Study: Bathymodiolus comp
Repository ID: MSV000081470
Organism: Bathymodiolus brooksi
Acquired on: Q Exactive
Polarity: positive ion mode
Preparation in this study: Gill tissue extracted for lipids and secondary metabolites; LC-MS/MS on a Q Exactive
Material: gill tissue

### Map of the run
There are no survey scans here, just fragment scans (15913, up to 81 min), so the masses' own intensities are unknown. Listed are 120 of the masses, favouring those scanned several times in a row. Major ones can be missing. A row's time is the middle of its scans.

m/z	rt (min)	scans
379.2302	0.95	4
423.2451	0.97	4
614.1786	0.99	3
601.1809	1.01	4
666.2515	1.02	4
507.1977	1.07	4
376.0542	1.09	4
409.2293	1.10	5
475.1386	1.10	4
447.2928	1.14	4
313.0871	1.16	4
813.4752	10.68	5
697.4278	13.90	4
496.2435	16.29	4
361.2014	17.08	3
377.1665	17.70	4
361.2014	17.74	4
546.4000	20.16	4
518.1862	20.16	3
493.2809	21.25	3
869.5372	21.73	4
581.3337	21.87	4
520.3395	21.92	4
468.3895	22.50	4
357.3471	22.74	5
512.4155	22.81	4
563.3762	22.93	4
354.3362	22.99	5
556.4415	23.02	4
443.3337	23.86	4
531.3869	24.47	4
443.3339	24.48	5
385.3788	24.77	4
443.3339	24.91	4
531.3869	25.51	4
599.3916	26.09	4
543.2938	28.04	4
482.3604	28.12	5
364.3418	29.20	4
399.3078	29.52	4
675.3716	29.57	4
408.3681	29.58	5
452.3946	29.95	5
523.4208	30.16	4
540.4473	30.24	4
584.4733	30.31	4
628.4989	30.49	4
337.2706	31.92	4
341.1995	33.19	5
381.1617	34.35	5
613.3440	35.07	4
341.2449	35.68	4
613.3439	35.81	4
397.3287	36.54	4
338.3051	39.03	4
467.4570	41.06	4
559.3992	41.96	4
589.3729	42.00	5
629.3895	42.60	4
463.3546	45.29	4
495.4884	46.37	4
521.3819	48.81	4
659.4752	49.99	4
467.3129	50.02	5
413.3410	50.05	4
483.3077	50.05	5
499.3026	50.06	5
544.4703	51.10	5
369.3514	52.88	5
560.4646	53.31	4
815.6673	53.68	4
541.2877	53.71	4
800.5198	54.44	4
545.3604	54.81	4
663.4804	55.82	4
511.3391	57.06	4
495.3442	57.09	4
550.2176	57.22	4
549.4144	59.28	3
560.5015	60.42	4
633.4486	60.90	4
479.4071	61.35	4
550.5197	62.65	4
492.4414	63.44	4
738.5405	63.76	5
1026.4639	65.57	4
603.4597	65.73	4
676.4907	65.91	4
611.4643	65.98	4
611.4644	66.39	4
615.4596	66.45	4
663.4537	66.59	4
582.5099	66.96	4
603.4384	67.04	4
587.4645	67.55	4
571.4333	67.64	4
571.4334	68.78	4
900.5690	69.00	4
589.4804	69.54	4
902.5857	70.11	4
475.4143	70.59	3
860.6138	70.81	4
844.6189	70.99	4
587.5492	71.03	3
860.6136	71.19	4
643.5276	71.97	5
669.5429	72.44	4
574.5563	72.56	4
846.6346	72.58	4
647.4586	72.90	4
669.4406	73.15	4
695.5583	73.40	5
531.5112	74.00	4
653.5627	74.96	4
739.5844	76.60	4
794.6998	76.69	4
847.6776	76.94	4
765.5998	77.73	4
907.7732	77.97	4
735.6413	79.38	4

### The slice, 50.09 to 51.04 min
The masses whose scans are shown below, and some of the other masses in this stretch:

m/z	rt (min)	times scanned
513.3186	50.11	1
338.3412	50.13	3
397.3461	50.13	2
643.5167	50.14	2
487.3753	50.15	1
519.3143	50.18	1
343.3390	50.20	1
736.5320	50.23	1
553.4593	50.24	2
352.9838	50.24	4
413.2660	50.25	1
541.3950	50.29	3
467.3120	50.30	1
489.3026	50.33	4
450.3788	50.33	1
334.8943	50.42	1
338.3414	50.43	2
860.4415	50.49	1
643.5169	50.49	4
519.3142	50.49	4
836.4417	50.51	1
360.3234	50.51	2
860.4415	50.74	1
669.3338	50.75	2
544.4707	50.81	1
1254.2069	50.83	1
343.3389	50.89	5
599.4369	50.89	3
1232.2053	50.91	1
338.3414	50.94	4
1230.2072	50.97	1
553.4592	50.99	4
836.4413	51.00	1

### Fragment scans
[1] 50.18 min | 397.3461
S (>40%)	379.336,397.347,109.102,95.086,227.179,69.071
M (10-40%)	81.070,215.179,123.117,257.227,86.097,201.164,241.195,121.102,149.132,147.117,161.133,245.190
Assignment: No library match. No formula scored well. Precursor loses H2O to 379.336. Low-mass fragments fit 161.133 C12H17+, 149.132 C11H17+, 147.117 C11H15+, 123.117 C9H15+, 121.102 C9H13+, 109.102 C8H13+, 95.086 C7H11+, 86.097 C5H12N+, 81.070 C6H9+, 69.071 C5H9+. Possible markers: 86.097 (leucine or isoleucine immonium).

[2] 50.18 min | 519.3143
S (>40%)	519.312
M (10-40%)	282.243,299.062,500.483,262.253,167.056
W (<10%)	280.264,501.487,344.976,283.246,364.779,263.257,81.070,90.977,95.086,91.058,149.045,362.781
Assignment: Reads as siloxane background ion. This scan alone may not settle the call.

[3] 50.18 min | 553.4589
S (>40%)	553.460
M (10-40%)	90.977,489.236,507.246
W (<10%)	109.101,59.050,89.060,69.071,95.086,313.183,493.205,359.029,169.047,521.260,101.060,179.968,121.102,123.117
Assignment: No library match. No formula scored well. Low-mass fragments fit 123.117 C9H15+, 121.102 C9H13+, 109.101 C8H13+, 101.060 C5H9O2+, 95.086 C7H11+, 89.060 C4H9O2+. Possible markers: 89.060 (polyethylene glycol unit).

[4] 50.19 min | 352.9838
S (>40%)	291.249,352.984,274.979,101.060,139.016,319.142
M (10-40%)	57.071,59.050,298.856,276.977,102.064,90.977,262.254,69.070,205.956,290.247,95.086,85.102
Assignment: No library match. No formula scored well. Low-mass fragments fit 101.060 C5H9O2+, 95.086 C7H11+, 85.102 C6H13+, 69.070 C5H9+.

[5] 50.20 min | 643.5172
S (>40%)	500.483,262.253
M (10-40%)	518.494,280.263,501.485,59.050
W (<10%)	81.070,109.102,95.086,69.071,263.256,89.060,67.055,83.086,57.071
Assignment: [M+H]+ of C36H71N2O5P; a weak lead is CCCCCCCCCC=CCCC=CC(O)C(COP(=O)(O)CCN)NC(=O)CCCCCCCCCCCCCCC or something close to it. Class: Sphingolipids.
Possible structures for C36H71N2O5P [M+H]+ (probability):
- CCCCCCCCCC=CCCC=CC(O)C(COP(=O)(O)CCN)NC(=O)CCCCCCCCCCCCCCC, p=0.38
- none of these, p=0.62
Fragment ions:
- 57.071 C4H9+
- 59.050 C3H7O+
- 67.055 C5H7+
- 69.071 C5H9+
- 81.070 C6H9+
- 83.086 C6H11+
- 95.086 C7H11+
- 109.102 C8H13+
- 262.253 C18H32N+
- 500.483 C34H62NO+
- 518.494 C34H64NO2+

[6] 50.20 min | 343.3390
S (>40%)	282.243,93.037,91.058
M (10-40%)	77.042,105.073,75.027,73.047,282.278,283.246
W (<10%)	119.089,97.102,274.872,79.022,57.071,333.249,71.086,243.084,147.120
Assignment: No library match. No formula scored well. Low-mass fragments fit 97.102 C7H13+, 71.086 C5H11+.

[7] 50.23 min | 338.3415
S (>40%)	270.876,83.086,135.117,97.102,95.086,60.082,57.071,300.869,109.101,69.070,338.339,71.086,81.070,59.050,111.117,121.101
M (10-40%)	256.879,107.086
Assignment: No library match. No formula scored well. Low-mass fragments fit 135.117 C10H15+, 121.101 C9H13+, 111.117 C8H15+, 109.101 C8H13+, 107.086 C8H11+, 97.102 C7H13+, 95.086 C7H11+, 83.086 C6H11+, 81.070 C6H9+, 71.086 C5H11+, 69.070 C5H9+.

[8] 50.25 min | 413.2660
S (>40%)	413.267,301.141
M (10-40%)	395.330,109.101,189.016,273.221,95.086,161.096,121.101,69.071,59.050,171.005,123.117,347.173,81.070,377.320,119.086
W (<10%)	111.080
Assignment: Tentative composition C24H38NaO4+.
Possible structures for C24H38O4 [M+Na]+ (probability):
- Diisooctyl phthalate, CC(C)CCCCCOC(=O)c1ccccc1C(=O)OCCCCCC(C)C, p=0.10
- none of these, p=0.90
Fragment ions:
- 59.050 C3H7O+
- 69.071 C5H9+
- 81.070 C6H9+
- 95.086 C7H11+
- 109.101 C8H13+
- 111.080 C7H11O+
- 119.086 C9H11+
- 121.101 C9H13+
- 123.117 C9H15+
- 161.096 C11H13O+
- 189.016 C8H6NaO4+
- 273.221 C19H29O+
- 301.141 C16H22NaO4+
- 413.267 C24H38NaO4+ (precursor)

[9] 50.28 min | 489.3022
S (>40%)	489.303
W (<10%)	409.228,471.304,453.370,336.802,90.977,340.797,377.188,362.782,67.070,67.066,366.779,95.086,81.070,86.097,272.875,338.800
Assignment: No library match. No formula scored well. Low-mass fragments fit 95.086 C7H11+, 86.097 C5H12N+, 81.070 C6H9+.

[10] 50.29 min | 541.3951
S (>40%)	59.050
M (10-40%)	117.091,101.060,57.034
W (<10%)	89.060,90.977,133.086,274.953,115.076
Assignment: [M+H]+ of C27H56O10; best candidate, uncertain: PPG (9), CC(O)COC(C)COC(C)COC(C)COC(C)COC(C)COC(C)COC(C)COC(C)CO.
Possible structures for C27H56O10 [M+H]+ (probability):
- PPG (9), CC(O)COC(C)COC(C)COC(C)COC(C)COC(C)COC(C)COC(C)COC(C)CO, p=0.63
- none of these, p=0.37
Fragment ions:
- 57.034 C3H5O+
- 59.050 C3H7O+
- 89.060 C4H9O2+
- 101.060 C5H9O2+
- 115.076 C6H11O2+
- 117.091 C6H13O2+
- 133.086 C6H13O3+

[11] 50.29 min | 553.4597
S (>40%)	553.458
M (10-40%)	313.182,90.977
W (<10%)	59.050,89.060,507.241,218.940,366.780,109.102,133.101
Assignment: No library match. No formula scored well. Low-mass fragments fit 109.102 C8H13+, 89.060 C4H9O2+, 59.050 C3H7O+. Possible markers: 89.060 (polyethylene glycol unit).

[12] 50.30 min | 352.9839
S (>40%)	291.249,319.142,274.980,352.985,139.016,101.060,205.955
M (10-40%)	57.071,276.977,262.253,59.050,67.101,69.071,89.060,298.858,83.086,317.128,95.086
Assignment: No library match. No formula scored well. Low-mass fragments fit 101.060 C5H9O2+, 95.086 C7H11+, 89.060 C4H9O2+, 83.086 C6H11+, 69.071 C5H9+. Possible markers: 89.060 (polyethylene glycol unit).

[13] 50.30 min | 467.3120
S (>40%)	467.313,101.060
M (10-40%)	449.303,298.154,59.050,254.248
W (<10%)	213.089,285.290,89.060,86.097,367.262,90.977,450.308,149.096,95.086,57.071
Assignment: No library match. Tentative formulas, best first: C25H43N2O6+, score 0.57. If right, neutral C25H42N2O6, [M+H]+. If C25H43N2O6+: assigned ions: 449.303 C25H41N2O5+, 285.290 C17H37N2O+, 254.248 C16H32NO+, 149.096 C10H13O+, 101.060 C5H9O2+, 95.086 C7H11+, 86.097 C5H12N+, 59.050 C3H7O+, 57.071 C4H9+. Precursor loses H2O to 449.303.

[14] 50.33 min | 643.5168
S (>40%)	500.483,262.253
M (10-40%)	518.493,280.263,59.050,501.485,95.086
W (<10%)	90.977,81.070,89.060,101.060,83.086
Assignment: Ion formula C36H72N2O5P+; adduct and structure open.

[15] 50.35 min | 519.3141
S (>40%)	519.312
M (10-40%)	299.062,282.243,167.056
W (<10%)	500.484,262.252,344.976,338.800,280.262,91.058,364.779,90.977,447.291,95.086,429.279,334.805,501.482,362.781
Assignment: Reads as siloxane background ion. This scan alone may not settle the call.

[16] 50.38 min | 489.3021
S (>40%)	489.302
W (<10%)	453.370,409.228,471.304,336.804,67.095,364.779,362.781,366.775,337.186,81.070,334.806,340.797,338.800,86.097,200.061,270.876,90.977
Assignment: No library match. No formula scored well. Low-mass fragments fit 86.097 C5H12N+, 81.070 C6H9+. Possible markers: 86.097 (leucine or isoleucine immonium).

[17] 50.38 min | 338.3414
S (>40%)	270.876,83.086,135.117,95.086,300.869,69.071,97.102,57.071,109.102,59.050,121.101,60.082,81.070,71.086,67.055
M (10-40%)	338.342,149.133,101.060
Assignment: Ion formula C22H44NO+; adduct and structure open.
Fragment ions:
- 57.071 C4H9+
- 59.050 C3H7O+
- 67.055 C5H7+
- 69.071 C5H9+
- 71.086 C5H11+
- 81.070 C6H9+
- 83.086 C6H11+
- 95.086 C7H11+
- 97.102 C7H13+
- 109.102 C8H13+
- 121.101 C9H13+
- 135.117 C10H15+
- 149.133 C11H17+
- 338.342 C22H44NO+ (precursor)

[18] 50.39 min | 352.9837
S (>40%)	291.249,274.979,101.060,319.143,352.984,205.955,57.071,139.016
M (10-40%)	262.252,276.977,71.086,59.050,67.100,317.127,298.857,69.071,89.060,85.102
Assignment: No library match. No formula scored well. Low-mass fragments fit 101.060 C5H9O2+, 89.060 C4H9O2+, 85.102 C6H13+, 71.086 C5H11+, 69.071 C5H9+. Possible markers: 89.060 (polyethylene glycol unit).

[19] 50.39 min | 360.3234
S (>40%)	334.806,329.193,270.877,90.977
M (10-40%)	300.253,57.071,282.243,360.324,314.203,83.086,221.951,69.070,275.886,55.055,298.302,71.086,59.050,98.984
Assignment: Ion formula C22H43NNaO+; adduct and structure open. This ion alone may not settle the call.

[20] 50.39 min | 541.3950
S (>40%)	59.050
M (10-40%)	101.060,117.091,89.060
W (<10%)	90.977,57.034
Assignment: [M+H]+ of C27H56O10; best candidate, uncertain: PPG (9), CC(O)COC(C)COC(C)COC(C)COC(C)COC(C)COC(C)COC(C)COC(C)CO. Class: Organooxygen compounds.
Possible structures for C27H56O10 [M+H]+ (probability):
- PPG (9), CC(O)COC(C)COC(C)COC(C)COC(C)COC(C)COC(C)COC(C)COC(C)CO, p=0.62
- none of these, p=0.38
Fragment ions:
- 57.034 C3H5O+
- 59.050 C3H7O+
- 89.060 C4H9O2+
- 101.060 C5H9O2+
- 117.091 C6H13O2+

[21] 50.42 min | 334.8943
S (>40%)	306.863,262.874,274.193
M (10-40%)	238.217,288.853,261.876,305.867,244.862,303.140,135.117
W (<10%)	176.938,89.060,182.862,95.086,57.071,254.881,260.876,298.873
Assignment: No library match. No formula scored well. Precursor loses C2H4 to 306.863, C2H6O to 288.853. Low-mass fragments fit 95.086 C7H11+, 89.060 C4H9O2+.

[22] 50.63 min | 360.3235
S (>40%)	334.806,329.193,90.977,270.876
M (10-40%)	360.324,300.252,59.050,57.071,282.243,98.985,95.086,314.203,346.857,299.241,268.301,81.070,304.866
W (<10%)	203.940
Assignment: Ion formula C22H43NNaO+; adduct and structure open. This ion alone may not settle the call.

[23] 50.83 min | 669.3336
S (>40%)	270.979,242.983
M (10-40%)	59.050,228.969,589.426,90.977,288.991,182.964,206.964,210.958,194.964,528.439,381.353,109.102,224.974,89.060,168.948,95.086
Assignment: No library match. No formula scored well. Low-mass fragments fit 109.102 C8H13+, 95.086 C7H11+, 89.060 C4H9O2+.

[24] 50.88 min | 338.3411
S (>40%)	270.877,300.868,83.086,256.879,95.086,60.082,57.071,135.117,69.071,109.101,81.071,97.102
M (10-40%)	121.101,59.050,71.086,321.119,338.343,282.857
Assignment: Ion formula C22H44NO+; adduct and structure open.
Fragment ions:
- 57.071 C4H9+
- 59.050 C3H7O+
- 60.082 C3H10N+
- 69.071 C5H9+
- 71.086 C5H11+
- 81.071 C6H9+
- 83.086 C6H11+
- 95.086 C7H11+
- 97.102 C7H13+
- 109.101 C8H13+
- 121.101 C9H13+
- 135.117 C10H15+
- 338.343 C22H44NO+ (precursor)

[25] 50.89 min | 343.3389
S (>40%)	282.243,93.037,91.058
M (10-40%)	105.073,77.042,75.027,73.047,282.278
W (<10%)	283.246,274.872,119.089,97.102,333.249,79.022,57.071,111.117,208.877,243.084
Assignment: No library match. No formula scored well. Low-mass fragments fit 111.117 C8H15+, 97.102 C7H13+.

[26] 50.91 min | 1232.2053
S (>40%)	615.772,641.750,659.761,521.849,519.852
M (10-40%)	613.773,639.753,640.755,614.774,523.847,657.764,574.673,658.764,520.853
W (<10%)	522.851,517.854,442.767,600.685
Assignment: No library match. No formula scored well.

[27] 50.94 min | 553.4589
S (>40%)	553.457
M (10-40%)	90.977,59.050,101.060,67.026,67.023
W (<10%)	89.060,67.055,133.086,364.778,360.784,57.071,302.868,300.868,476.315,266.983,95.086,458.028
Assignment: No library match. No formula scored well. Low-mass fragments fit 133.086 C6H13O3+, 101.060 C5H9O2+, 95.086 C7H11+, 89.060 C4H9O2+, 67.055 C5H7+. Possible markers: 133.086 (polyethylene glycol unit), 89.060 (polyethylene glycol unit).

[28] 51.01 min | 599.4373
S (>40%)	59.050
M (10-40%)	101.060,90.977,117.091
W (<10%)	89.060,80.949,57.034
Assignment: [M+H]+ of C30H62O11; a weak lead is CC(O)COC(C)COC(C)COC(C)COC(C)COCC(C)OCC(C)OCC(C)OCC(C)OCC(C)O or something close to it.
Fragment ions:
- 57.034 C3H5O+
- 59.050 C3H7O+
- 89.060 C4H9O2+
- 101.060 C5H9O2+
- 117.091 C6H13O2+

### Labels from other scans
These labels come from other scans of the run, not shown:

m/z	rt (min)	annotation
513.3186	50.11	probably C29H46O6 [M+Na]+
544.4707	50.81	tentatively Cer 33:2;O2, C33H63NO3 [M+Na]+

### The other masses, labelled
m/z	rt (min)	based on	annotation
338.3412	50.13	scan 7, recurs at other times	unlabelled (perhaps background, or a peak's tail)
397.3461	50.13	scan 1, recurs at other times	unlabelled (perhaps background, or a peak's tail)
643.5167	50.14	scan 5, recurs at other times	tentatively CCCCCCCCCC=CCCC=CC(O)C(COP(=O)(O)CCN)NC(=O)CCCCCCCCCCCCCCC or an isomer, C36H71N2O5P [M+H]+ (perhaps background, or a peak's tail)
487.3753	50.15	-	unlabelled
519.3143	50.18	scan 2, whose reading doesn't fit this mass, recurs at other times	unlabelled (perhaps background, or a peak's tail)
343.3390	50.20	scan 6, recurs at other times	unlabelled (perhaps background, or a peak's tail)
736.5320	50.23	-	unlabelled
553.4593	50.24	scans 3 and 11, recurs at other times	unlabelled (perhaps background, or a peak's tail)
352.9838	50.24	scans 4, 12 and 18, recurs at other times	unlabelled (perhaps background, or a peak's tail)
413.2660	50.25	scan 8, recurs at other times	tentatively C24H38NaO4+ (perhaps background, or a peak's tail)
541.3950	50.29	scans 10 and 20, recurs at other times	tentatively PPG (9), C27H56O10 [M+H]+, usually a lab contaminant (perhaps background, or a peak's tail)
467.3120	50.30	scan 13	unlabelled
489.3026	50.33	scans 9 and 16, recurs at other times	unlabelled (perhaps background, or a peak's tail)
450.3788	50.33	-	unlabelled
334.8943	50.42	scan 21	unlabelled
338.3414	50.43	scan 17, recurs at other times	C22H44NO+ (perhaps background, or a peak's tail)
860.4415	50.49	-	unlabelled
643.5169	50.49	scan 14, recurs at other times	probably C36H72N2O5P+ (perhaps background, or a peak's tail)
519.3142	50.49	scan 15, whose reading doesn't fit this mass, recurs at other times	unlabelled (perhaps background, or a peak's tail)
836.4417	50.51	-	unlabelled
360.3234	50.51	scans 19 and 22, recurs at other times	probably C22H43NNaO+ (perhaps background, or a peak's tail)
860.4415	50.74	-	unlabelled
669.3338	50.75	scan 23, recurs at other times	unlabelled (perhaps background, or a peak's tail)
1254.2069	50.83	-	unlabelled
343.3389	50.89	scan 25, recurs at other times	unlabelled (perhaps background, or a peak's tail)
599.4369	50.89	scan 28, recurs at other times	tentatively CC(O)COC(C)COC(C)COC(C)COC(C)COCC(C)OCC(C)OCC(C)OCC(C)OCC(C)O or an isomer, C30H62O11 [M+H]+, usually a lab contaminant (perhaps background, or a peak's tail)
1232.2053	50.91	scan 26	unlabelled
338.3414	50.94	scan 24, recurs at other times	C22H44NO+ (perhaps background, or a peak's tail)
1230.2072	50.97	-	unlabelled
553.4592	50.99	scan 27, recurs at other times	unlabelled (perhaps background, or a peak's tail)
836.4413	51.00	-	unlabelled